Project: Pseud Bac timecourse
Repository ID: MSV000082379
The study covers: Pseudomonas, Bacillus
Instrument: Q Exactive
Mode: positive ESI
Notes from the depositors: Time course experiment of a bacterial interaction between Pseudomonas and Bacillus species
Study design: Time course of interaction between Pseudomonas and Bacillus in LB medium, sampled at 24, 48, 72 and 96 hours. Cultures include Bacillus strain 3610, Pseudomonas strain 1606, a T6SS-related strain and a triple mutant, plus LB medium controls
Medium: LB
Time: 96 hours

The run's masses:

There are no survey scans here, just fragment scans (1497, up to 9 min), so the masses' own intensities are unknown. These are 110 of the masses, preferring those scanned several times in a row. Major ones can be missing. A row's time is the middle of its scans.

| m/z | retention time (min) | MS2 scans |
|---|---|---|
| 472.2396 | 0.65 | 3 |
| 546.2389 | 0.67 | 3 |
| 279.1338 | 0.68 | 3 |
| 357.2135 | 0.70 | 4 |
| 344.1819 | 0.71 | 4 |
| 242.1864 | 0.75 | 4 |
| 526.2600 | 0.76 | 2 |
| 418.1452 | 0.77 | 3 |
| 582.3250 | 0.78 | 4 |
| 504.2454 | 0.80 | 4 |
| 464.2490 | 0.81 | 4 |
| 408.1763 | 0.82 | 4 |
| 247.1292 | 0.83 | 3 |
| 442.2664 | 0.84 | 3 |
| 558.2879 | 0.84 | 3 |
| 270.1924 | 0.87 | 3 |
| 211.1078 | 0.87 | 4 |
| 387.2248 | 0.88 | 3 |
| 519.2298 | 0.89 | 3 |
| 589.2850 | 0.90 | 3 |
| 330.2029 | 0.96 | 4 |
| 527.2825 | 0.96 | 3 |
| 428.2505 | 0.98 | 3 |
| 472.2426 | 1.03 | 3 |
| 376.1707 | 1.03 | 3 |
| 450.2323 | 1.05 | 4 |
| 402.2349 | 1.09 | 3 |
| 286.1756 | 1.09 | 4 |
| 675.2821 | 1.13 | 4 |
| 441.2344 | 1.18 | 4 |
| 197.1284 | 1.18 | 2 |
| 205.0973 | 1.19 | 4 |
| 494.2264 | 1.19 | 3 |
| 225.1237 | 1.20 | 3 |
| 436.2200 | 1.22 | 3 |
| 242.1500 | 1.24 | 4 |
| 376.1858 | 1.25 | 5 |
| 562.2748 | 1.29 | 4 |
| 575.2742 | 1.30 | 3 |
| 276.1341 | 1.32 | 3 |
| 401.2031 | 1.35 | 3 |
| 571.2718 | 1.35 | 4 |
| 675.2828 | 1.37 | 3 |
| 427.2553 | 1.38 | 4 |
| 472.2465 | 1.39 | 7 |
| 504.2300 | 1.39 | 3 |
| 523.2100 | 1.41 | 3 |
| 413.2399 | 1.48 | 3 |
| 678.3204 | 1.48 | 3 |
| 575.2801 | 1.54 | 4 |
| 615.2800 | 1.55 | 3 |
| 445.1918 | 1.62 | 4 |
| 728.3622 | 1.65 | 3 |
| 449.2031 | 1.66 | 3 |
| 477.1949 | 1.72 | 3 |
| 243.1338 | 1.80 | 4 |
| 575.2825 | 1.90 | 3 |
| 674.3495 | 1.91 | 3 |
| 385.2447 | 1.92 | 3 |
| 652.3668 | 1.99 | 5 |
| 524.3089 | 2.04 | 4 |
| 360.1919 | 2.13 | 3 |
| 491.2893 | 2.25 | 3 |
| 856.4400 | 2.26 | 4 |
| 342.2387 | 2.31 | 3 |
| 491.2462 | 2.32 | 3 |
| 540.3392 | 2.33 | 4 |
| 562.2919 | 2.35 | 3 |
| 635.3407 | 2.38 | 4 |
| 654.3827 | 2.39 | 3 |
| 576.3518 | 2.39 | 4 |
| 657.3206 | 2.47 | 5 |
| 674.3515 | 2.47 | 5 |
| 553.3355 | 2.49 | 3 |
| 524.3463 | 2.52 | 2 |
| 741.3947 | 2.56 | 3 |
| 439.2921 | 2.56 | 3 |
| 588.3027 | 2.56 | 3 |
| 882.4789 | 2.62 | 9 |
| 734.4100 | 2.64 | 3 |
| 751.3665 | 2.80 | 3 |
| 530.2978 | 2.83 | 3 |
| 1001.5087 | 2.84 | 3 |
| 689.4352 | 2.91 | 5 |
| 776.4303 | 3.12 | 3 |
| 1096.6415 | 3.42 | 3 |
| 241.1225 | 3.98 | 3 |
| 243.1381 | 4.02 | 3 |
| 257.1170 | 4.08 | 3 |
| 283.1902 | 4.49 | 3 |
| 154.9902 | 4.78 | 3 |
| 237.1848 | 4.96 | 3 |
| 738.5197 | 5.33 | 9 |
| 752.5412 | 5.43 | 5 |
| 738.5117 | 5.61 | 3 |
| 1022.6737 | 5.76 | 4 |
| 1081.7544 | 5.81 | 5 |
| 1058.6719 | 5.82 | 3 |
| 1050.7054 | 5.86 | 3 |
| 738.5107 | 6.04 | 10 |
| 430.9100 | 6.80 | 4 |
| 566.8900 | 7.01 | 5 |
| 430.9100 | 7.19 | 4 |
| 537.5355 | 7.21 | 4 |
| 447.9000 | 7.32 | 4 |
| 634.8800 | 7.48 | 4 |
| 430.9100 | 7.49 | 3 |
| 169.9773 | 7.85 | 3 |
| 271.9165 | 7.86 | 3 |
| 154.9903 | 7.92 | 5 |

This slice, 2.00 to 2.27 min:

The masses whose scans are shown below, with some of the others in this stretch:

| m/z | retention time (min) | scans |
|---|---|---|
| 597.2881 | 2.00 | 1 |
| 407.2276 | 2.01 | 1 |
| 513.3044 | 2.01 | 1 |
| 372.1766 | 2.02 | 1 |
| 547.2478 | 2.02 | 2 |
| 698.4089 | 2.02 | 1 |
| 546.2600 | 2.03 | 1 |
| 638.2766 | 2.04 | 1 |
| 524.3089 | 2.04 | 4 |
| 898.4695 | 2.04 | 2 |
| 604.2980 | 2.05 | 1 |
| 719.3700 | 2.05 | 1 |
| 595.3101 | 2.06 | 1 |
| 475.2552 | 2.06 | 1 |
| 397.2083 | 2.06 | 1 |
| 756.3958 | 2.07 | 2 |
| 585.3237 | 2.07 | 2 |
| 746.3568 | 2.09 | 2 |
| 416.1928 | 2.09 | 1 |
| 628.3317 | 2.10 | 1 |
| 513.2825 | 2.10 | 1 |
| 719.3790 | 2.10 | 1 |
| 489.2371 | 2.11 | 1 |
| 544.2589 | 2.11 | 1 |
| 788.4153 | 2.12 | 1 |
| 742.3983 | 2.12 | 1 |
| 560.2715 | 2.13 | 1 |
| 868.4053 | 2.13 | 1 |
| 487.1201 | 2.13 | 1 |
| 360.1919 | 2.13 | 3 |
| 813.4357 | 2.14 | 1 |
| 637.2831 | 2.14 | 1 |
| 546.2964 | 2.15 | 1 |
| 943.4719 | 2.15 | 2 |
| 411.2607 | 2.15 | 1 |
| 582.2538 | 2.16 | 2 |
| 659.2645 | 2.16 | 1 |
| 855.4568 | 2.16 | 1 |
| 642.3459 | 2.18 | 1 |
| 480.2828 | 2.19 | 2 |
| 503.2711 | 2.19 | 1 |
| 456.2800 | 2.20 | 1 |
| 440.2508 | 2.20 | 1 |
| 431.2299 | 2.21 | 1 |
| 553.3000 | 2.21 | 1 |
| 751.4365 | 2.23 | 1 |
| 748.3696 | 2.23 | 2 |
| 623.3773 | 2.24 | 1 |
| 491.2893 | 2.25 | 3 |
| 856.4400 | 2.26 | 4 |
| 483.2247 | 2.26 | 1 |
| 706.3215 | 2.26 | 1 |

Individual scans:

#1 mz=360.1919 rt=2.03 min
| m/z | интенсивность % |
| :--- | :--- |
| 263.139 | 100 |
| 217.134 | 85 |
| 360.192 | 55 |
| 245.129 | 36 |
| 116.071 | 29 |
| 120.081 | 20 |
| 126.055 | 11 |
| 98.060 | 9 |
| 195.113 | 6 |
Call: Composition C19H26N3O4+; not identified further. Class: Polypeptides.
Assigned peaks:
98.060 C5H8NO+
116.071 C5H10NO2+
120.081 C8H10N+
126.055 C6H8NO2+
195.113 C10H15N2O2+ (C9H11NO2 lost)
217.134 C13H17N2O+ (C6H9NO3 lost)
245.129 C14H17N2O2+ (C5H9NO2 lost)
263.139 C14H19N2O3+ (C5H7NO lost)
360.192 C19H26N3O4+ precursor

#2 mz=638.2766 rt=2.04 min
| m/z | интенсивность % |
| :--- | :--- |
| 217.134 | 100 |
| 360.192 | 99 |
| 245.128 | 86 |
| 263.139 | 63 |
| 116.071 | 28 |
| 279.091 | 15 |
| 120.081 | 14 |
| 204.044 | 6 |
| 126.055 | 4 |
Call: Candidate ion formulas, none certain: C26H44N3O15+ 0.36. Low-mass fragments fit 120.081 C8H10N+, 116.071 C5H10NO2+.

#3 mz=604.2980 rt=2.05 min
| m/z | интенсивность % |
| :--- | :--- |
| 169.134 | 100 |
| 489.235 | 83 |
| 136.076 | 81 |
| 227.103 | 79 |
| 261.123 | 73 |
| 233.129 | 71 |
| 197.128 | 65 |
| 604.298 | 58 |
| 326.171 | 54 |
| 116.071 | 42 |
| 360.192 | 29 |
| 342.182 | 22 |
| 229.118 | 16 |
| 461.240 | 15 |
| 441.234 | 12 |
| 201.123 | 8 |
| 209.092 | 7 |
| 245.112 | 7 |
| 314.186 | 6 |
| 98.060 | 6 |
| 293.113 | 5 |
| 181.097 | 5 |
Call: [M+H]+ of C29H41N5O9; probably beta-casochemotide-1, CC(C)C(NC(=O)C1CCCN1C(=O)C(N)Cc1ccc(O)cc1)C(=O)NC(CCC(=O)O)C(=O)N1CCCC1C(=O)O or a near isomer. Class: Polypeptides.
Assigned peaks:
98.060 C5H8NO+
116.071 C5H10NO2+
136.076 C8H10NO+
169.134 C9H17N2O+
181.097 C9H13N2O2+
197.128 C10H17N2O2+
201.123 C9H17N2O3+
209.092 C10H13N2O3+
227.103 C10H15N2O4+
229.118 C10H17N2O4+
233.129 C13H17N2O2+
261.123 C14H17N2O3+
293.113 C14H17N2O5+
314.186 C18H24N3O2+
326.171 C15H24N3O5+
342.182 C19H24N3O3+
360.192 C19H26N3O4+
441.234 C20H33N4O7+ (C9H9NO2 lost)
461.240 C23H33N4O6+ (C6H9NO3 lost)
489.235 C24H33N4O7+ (C5H9NO2 lost)
604.298 C29H42N5O9+ precursor

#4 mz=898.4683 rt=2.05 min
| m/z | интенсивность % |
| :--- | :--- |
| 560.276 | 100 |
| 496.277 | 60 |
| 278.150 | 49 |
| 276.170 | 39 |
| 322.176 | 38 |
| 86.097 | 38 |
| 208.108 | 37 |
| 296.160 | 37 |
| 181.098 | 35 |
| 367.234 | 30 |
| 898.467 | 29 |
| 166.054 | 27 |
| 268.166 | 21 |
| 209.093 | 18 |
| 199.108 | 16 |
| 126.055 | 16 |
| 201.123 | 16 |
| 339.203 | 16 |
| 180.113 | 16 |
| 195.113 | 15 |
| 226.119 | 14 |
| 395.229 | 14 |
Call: Low-mass fragments fit 126.055 C6H8NO2+, 86.097 C5H12N+.

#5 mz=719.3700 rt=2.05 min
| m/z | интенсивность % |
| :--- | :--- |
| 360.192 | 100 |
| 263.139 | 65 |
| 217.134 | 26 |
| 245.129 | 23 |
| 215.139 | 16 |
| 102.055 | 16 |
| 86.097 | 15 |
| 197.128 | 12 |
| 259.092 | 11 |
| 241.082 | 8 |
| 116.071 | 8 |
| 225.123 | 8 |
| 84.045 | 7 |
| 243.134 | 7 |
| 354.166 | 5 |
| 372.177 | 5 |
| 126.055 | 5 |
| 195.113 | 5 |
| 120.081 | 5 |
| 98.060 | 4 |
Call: Low-mass fragments fit 116.071 C5H10NO2+, 102.055 C4H8NO2+, 86.097 C5H12N+, 84.045 C4H6NO+.

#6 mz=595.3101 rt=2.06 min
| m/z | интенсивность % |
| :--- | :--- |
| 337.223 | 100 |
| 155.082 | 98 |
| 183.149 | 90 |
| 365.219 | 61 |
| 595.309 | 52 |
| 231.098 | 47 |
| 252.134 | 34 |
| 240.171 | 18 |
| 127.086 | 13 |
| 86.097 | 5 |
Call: Ion C27H43N6O9+, likely [M+H]+ of C27H42N6O9; structure open.
Chance of each structure for C27H42N6O9 [M+H]+:
CCC(C)C(NC(=O)C1CCCN1C(=O)CNC(=O)C1CCCN1)C(=O)N1CCCC1C(=O)NC(CC(=O)O)C(=O)O (in silico) (0.15)
not listed (0.85)
Assigned peaks:
86.097 C5H12N+
127.086 C6H11N2O+
155.082 C7H11N2O2+
183.149 C10H19N2O+
231.098 C9H15N2O5+
240.171 C12H22N3O2+
252.134 C12H18N3O3+
365.219 C18H29N4O4+
595.309 C27H43N6O9+ precursor

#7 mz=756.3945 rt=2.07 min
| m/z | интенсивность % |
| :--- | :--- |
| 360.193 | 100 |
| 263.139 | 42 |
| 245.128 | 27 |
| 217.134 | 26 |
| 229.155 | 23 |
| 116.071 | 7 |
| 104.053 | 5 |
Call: Tentative composition C37H54N7O10+. A better scan would help confirm this.
Assigned peaks:
116.071 C5H10NO2+
217.134 C13H17N2O+
229.155 C11H21N2O3+
245.128 C14H17N2O2+
263.139 C14H19N2O3+

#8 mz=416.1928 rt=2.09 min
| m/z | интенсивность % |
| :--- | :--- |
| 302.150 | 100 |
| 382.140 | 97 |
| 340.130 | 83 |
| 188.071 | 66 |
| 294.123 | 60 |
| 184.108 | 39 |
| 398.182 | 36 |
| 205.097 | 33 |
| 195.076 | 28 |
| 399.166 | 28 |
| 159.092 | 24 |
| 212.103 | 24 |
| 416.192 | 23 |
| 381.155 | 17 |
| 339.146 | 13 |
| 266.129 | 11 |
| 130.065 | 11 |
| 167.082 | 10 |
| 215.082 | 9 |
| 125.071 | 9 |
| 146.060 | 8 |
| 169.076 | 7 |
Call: [M+H]+ of C20H25N5O5; probably NC(=O)CC(N)C(=O)N1CCCC1C(=O)NC(Cc1c[nH]c2ccccc12)C(=O)O or a near isomer.
Assigned peaks:
125.071 C6H9N2O+
130.065 C9H8N+
146.060 C9H8NO+
159.092 C10H11N2+
167.082 C8H11N2O2+
169.076 C11H9N2+
184.108 C8H14N3O2+
188.071 C11H10NO2+
195.076 C9H11N2O3+
205.097 C11H13N2O2+
212.103 C9H14N3O3+
215.082 C12H11N2O2+
266.129 C16H16N3O+ (C4H10N2O4 lost)
294.123 C17H16N3O2+ (C3H10N2O3 lost)
302.150 C16H20N3O3+ (C4H6N2O2 lost)
339.146 C18H19N4O3+ (C2H7NO2 lost)
340.130 C18H18N3O4+ (C2H8N2O lost)
381.155 C20H21N4O4+ (H2O + NH3 lost)
398.182 C20H24N5O4+ (H2O lost)
399.166 C20H23N4O5+ (NH3 lost)
416.192 C20H26N5O5+ precursor

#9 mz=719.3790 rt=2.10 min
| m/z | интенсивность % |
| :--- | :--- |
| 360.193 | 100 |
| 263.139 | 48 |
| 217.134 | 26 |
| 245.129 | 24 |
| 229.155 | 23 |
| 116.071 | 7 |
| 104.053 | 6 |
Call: Possibly a dimer of the ion at 360.193. Candidate ion formulas, none certain: C34H59N2O12S+ 0.30. Low-mass fragments fit 116.071 C5H10NO2+.

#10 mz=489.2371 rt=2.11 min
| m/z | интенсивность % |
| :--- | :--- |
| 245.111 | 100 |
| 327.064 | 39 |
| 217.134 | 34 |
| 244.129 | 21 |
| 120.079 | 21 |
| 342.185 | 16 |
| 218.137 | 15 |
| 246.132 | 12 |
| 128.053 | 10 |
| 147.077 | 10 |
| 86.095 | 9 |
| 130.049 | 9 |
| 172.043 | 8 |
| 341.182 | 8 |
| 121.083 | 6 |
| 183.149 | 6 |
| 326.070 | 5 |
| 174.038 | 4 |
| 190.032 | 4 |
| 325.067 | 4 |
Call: Tentative composition C21H37N4O7S+. A better scan would help confirm this.
Assigned peaks:
128.053 C6H10NS+
130.049 C5H8NO3+
147.077 C5H11N2O3+
172.043 C7H10NO2S+
174.038 C10H8NS+
183.149 C10H19N2O+
190.032 C10H8NOS+
217.134 C13H17N2O+
244.129 C10H18N3O4+
245.111 C14H17N2S+
246.132 C15H20NS+
341.182 C15H25N4O5+ (C6H12O2S lost)
342.185 C16H28N3O3S+ (C5H9NO4 lost)

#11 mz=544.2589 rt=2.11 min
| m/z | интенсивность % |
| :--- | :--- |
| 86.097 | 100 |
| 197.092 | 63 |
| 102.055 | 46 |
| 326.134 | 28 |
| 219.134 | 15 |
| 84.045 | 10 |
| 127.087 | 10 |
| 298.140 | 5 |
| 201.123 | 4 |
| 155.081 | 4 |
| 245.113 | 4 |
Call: Ion C23H38N5O10+, likely [M+H]+ of C23H37N5O10; structure open.
Assigned peaks:
84.045 C4H6NO+
86.097 C5H12N+
102.055 C4H8NO2+
127.087 C6H11N2O+
155.081 C7H11N2O2+
197.092 C9H13N2O3+
201.123 C9H17N2O3+
219.134 C9H19N2O4+
245.113 C10H17N2O5+
298.140 C13H20N3O5+
326.134 C14H20N3O6+

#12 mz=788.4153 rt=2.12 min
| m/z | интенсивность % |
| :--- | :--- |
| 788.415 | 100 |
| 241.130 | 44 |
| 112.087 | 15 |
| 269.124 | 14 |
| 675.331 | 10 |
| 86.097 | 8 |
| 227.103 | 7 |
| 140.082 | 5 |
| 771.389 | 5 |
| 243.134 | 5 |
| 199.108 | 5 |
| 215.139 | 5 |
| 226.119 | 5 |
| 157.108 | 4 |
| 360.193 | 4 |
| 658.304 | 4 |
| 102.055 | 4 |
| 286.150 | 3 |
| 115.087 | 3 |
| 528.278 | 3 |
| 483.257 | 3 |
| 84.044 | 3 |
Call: Ion C33H58N9O13+, likely [M+H]+ of C33H57N9O13; structure open.
Chance of each structure for C33H57N9O13 [M+H]+:
CC(C)CC(NC(=O)C(CCC(=O)O)NC(=O)C(CCC(=O)O)NC(=O)C(CC(C)C)NC(=O)C(CCC(=O)O)NC(=O)C(N)CCCN=C(N)N)C(=O)O (0.19)
not listed (0.81)
Assigned peaks:
84.044 C4H6NO+
86.097 C5H12N+
102.055 C4H8NO2+
112.087 C5H10N3+
115.087 C5H11N2O+
140.082 C6H10N3O+
157.108 C6H13N4O+
199.108 C9H15N2O3+
215.139 C10H19N2O3+
226.119 C10H16N3O3+
227.103 C10H15N2O4+
241.130 C10H17N4O3+
658.304 C27H44N7O12+ (C6H14N2O lost)
675.331 C27H47N8O12+ (C6H11NO lost)
771.389 C33H55N8O13+ (NH3 lost)
788.415 C33H58N9O13+ precursor

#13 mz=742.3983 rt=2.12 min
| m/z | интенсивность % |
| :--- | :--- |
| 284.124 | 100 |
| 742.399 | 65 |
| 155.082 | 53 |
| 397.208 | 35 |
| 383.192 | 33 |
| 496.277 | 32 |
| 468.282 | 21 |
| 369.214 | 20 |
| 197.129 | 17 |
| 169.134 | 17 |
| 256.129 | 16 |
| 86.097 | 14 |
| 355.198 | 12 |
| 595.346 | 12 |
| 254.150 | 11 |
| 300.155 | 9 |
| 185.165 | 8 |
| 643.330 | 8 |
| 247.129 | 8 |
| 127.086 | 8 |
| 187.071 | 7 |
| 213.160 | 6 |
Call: Tentatively CCC(C)C(NC(=O)C(CCC(=O)O)NC(=O)CNC(=O)C1CCCN1C(=O)C(N)C(C)C)C(=O)NC(C(=O)NC(CCC(=O)O)C(=O)O)C(C)C or a related isomer (C33H55N7O12, [M+H]+).
Assigned peaks:
86.097 C5H12N+
127.086 C6H11N2O+
155.082 C7H11N2O2+
169.134 C9H17N2O+
185.165 C10H21N2O+
187.071 C7H11N2O4+
197.129 C10H17N2O2+
213.160 C11H21N2O2+
247.129 C10H19N2O5+
254.150 C12H20N3O3+
256.129 C11H18N3O4+
284.124 C12H18N3O5+
300.155 C13H22N3O5+
369.214 C17H29N4O5+
643.330 C28H47N6O11+ (C5H9NO lost)
742.399 C33H56N7O12+ precursor

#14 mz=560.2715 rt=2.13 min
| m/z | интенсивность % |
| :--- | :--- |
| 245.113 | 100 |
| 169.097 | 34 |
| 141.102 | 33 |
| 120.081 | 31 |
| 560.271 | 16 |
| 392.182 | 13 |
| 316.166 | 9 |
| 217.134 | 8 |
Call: [M+H]+ of C27H37N5O8; probably CC(N)C(=O)N1CCCC1C(=O)NC(Cc1ccccc1)C(=O)N1CCCC1C(=O)NC(CCC(=O)O)C(=O)O or a near isomer. Class: Polypeptides.
Assigned peaks:
120.081 C8H10N+
141.102 C7H13N2O+
169.097 C8H13N2O2+
217.134 C13H17N2O+
245.113 C10H17N2O5+
316.166 C17H22N3O3+
392.182 C19H26N3O6+ (C8H12N2O2 lost)
560.271 C27H38N5O8+ precursor

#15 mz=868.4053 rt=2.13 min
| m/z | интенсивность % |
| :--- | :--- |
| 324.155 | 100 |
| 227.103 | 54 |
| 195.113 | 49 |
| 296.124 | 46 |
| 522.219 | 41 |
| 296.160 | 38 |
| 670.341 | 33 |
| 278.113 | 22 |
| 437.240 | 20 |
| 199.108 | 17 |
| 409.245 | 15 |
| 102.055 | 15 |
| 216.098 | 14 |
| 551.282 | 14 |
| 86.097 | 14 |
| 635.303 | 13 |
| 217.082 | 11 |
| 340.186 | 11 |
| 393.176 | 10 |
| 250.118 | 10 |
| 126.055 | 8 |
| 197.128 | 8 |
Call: Ion C37H58N9O15+, likely [M+H]+ of C37H57N9O15; structure open.
Assigned peaks:
86.097 C5H12N+
102.055 C4H8NO2+
126.055 C6H8NO2+
195.113 C10H15N2O2+
197.128 C10H17N2O2+
199.108 C9H15N2O3+
216.098 C8H14N3O4+
217.082 C8H13N2O5+
227.103 C10H15N2O4+
250.118 C12H16N3O3+
278.113 C13H16N3O4+
296.124 C13H18N3O5+
296.160 C14H22N3O4+
324.155 C15H22N3O5+
340.186 C16H26N3O5+

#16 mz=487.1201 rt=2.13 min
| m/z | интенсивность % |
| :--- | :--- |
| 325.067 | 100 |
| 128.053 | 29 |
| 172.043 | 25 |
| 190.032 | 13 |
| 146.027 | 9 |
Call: Ion C20H27N2O8S2+, likely [M+H]+ of C20H26N2O8S2; structure open.
Chance of each structure for C20H26N2O8S2 [M+H]+:
CC1(C(=O)O)CSC(C2CSC(c3ccccc3OC3OC(CO)C(O)C(O)C3O)=N2)N1 (in silico) (0.08)
CN1C(C(=O)O)CSC1C1CSC(c2ccccc2OC2OC(CO)C(O)C(O)C2O)=N1 (in silico) (0.05)
CC1(C(=O)OC2OC(CO)C(O)C(O)C2O)CSC(C2CSC(c3ccccc3O)=N2)N1 (in silico) (0.03)
not listed (0.84)
Assigned peaks:
128.053 C6H10NS+
146.027 C5H8NO2S+
172.043 C7H10NO2S+
190.032 C10H8NOS+
325.067 C14H17N2O3S2+ (C6H10O5 lost)

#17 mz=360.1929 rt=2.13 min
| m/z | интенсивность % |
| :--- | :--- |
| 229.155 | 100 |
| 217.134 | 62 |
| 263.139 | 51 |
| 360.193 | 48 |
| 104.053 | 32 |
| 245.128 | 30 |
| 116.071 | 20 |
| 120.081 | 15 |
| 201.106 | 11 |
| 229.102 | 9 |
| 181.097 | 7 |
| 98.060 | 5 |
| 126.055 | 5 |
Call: Composition C19H26N3O4+; not identified further. Possibly formed in the source.
Assigned peaks:
98.060 C5H8NO+
116.071 C5H10NO2+
120.081 C8H10N+
126.055 C6H8NO2+
181.097 C9H13N2O2+ (C10H13NO2 lost)
217.134 C13H17N2O+ (C6H9NO3 lost)
229.102 C18H13+
229.155 C11H21N2O3+ (C8H5NO lost)
245.128 C14H17N2O2+ (C5H9NO2 lost)
263.139 C14H19N2O3+ (C5H7NO lost)
360.193 C19H26N3O4+ precursor

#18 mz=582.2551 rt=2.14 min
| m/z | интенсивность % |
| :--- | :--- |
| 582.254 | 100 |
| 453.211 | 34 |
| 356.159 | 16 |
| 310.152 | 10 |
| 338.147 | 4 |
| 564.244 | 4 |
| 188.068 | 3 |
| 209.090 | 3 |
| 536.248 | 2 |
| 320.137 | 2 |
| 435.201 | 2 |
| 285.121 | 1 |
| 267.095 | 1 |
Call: Elutes with scan 14, and the two masses fit one molecule, C27H37N5O8, as [M+H]+ there and [M+Na]+ here. [M+Na]+ of C27H37N5O8; probably CC(N)C(=O)N1CCCC1C(=O)NC(Cc1ccccc1)C(=O)N1CCCC1C(=O)NC(CCC(=O)O)C(=O)O or a near isomer.
Assigned peaks:
188.068 C9H11NNaO2+
209.090 C8H14N2NaO3+
320.137 C17H19N3NaO2+
356.159 C17H23N3NaO4+
453.211 C22H30N4NaO5+ (C5H7NO3 lost)
536.248 C26H35N5NaO6+ (CH2O2 lost)
564.244 C27H35N5NaO7+ (H2O lost)
582.254 C27H37N5NaO8+ precursor

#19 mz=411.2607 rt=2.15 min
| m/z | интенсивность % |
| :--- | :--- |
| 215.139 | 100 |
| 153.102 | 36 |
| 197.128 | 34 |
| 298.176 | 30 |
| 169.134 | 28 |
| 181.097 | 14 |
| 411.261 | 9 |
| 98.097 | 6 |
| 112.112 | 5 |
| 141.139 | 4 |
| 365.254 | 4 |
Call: Ion C20H35N4O5+, likely [M+H]+ of C20H34N4O5; structure open.
Assigned peaks:
98.097 C6H12N+
112.112 C7H14N+
141.139 C8H17N2+
153.102 C8H13N2O+
169.134 C9H17N2O+
181.097 C9H13N2O2+
197.128 C10H17N2O2+
215.139 C10H19N2O3+ (C10H16N2O2 lost)
298.176 C14H24N3O4+ (C6H11NO lost)
365.254 C19H33N4O3+ (CH2O2 lost)
411.261 C20H35N4O5+ precursor

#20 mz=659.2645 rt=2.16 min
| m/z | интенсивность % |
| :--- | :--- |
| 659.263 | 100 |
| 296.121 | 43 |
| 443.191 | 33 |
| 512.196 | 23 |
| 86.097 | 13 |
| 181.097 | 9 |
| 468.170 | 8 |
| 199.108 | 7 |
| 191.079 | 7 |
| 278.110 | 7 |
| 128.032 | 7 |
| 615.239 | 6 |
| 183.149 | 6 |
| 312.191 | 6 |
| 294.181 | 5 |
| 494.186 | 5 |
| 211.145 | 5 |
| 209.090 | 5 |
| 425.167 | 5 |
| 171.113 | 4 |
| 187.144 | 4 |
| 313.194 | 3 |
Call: Ion C28H40N6NaO11+, likely [M+Na]+ of C28H40N6O11; structure open.
Assigned peaks:
86.097 C5H12N+
128.032 C3H7NNaO3+
171.113 C8H15N2O2+
181.097 C9H13N2O2+
183.149 C10H19N2O+
187.144 C9H19N2O2+
191.079 C8H12N2NaO2+
199.108 C9H15N2O3+
209.090 C8H14N2NaO3+
294.181 C15H24N3O3+
468.170 C17H27N5NaO9+ (C11H13NO2 lost)
494.186 C19H29N5NaO9+ (C9H11NO2 lost)
512.196 C19H31N5NaO10+ (C9H9NO lost)
659.263 C28H40N6NaO11+ precursor

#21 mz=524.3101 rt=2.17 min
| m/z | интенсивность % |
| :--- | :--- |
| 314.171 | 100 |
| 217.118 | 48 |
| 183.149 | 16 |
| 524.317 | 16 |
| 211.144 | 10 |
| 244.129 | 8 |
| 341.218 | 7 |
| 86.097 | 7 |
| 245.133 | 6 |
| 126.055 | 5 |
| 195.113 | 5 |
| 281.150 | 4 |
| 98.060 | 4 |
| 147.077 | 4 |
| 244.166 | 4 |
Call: Ion C25H42N5O7+, likely [M+H]+ of C25H41N5O7; structure open.
Chance of each structure for C25H41N5O7 [M+H]+:
CCC(C)C(NC(=O)C1CCCN1)C(=O)N1CCCC1C(=O)N1CCCC1C(=O)NC(C(=O)O)C(C)O (in silico) (0.16)
CC(C)CC(NC(=O)C1CCCN1)C(=O)N1CCCC1C(=O)N1CCCC1C(=O)NC(C(=O)O)C(C)O (in silico) (0.08)
not listed (0.76)
Assigned peaks:
86.097 C5H12N+
98.060 C5H8NO+
126.055 C6H8NO2+
147.077 C5H11N2O3+
183.149 C10H19N2O+
195.113 C10H15N2O2+
211.144 C11H19N2O2+
217.118 C9H17N2O4+
244.129 C10H18N3O4+
244.166 C11H22N3O3+
245.133 C19H17+
281.150 C14H21N2O4+
314.171 C14H24N3O5+
341.218 C16H29N4O4+ (C9H13NO3 lost)

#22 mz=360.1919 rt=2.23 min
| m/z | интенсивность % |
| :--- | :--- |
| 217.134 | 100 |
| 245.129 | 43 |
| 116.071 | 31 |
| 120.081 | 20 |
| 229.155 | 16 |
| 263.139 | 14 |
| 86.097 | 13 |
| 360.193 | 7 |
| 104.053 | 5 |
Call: Composition C19H26N3O4+; not identified further. Possibly formed in the source.
Assigned peaks:
86.097 C5H12N+
116.071 C5H10NO2+
120.081 C8H10N+
217.134 C13H17N2O+ (C6H9NO3 lost)
229.155 C11H21N2O3+ (C8H5NO lost)
245.129 C14H17N2O2+ (C5H9NO2 lost)
263.139 C14H19N2O3+ (C5H7NO lost)
360.193 C19H26N3O4+ precursor

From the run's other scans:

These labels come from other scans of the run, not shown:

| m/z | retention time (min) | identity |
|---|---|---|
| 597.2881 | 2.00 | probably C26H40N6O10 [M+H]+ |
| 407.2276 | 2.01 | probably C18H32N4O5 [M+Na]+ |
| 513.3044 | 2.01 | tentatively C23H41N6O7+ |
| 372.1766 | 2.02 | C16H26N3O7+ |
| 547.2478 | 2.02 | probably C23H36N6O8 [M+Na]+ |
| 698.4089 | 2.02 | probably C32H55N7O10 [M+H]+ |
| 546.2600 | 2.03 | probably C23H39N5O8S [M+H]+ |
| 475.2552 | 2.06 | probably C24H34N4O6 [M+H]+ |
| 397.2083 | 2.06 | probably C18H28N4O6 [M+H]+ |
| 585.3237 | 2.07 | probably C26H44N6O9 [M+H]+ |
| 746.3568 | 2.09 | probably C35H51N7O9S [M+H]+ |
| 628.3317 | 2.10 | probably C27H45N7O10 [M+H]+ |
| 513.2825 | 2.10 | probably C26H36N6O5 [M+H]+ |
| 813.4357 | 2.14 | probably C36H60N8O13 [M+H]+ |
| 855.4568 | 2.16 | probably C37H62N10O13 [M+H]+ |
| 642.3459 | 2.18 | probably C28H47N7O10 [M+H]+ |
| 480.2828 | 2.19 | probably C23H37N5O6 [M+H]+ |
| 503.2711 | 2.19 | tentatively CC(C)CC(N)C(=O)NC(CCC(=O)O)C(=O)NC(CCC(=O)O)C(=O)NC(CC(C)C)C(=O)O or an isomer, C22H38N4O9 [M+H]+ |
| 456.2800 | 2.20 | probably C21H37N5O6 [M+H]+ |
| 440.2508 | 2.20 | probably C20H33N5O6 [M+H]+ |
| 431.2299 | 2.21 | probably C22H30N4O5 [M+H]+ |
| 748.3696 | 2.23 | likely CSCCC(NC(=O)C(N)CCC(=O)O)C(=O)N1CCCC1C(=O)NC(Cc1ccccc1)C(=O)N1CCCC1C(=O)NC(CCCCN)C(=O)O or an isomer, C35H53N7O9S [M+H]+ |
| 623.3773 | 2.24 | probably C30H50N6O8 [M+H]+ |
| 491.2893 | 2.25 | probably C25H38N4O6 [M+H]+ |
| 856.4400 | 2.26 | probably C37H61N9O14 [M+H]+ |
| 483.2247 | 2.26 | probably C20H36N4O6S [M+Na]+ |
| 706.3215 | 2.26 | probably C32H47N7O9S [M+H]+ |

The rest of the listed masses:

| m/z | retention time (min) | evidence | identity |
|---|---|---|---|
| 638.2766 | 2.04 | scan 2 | not assigned |
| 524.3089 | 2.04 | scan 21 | probably C25H41N5O7 [M+H]+ |
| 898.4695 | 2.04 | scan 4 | not assigned |
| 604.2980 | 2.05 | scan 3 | likely beta-casochemotide-1 or an isomer, C29H41N5O9 [M+H]+ |
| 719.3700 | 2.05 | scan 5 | not assigned |
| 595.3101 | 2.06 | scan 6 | probably C27H42N6O9 [M+H]+ |
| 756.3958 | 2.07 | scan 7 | tentatively C37H54N7O10+ |
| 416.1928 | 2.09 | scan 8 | likely NC(=O)CC(N)C(=O)N1CCCC1C(=O)NC(Cc1c[nH]c2ccccc12)C(=O)O or an isomer, C20H25N5O5 [M+H]+ |
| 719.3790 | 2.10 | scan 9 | not assigned |
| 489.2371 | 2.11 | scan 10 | tentatively C21H37N4O7S+ |
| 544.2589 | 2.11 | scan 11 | probably C23H37N5O10 [M+H]+ |
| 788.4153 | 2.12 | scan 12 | probably C33H57N9O13 [M+H]+ |
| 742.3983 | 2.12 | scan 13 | tentatively CCC(C)C(NC(=O)C(CCC(=O)O)NC(=O)CNC(=O)C1CCCN1C(=O)C(N)C(C)C)C(=O)NC(C(=O)NC(CCC(=O)O)C(=O)O)C(C)C or an isomer, C33H55N7O12 [M+H]+ |
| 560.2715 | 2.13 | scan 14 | likely CC(N)C(=O)N1CCCC1C(=O)NC(Cc1ccccc1)C(=O)N1CCCC1C(=O)NC(CCC(=O)O)C(=O)O or an isomer, C27H37N5O8 [M+H]+ |
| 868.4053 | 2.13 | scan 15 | probably C37H57N9O15 [M+H]+ |
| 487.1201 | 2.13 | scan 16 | probably C20H26N2O8S2 [M+H]+ |
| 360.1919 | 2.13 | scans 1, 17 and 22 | C19H26N3O4+ |
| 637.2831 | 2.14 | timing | probably [M+H]+ of the molecule that gives 659.2645 (C28H40N6O11) |
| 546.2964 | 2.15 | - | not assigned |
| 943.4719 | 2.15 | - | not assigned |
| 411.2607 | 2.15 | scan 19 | probably C20H34N4O5 [M+H]+ |
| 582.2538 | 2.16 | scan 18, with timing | probably [M+Na]+ of the molecule that gives 560.2715 (C27H37N5O8) |
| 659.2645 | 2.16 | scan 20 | probably C28H40N6O11 [M+Na]+ |
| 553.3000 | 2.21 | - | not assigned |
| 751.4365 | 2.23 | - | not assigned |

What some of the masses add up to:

- At 2.13 min, 2 masses probably come from one molecule, likely CC(N)C(=O)N1CCCC1C(=O)NC(Cc1ccccc1)C(=O)N1CCCC1C(=O)NC(CCC(=O)O)C(=O)O or an isomer (C27H37N5O8): 560.2715 [M+H]+ and 582.2538 [M+Na]+.
- At 2.16 min, 2 masses probably come from one molecule, C28H40N6O11: 659.2645 [M+Na]+ and 637.2831 [M+H]+.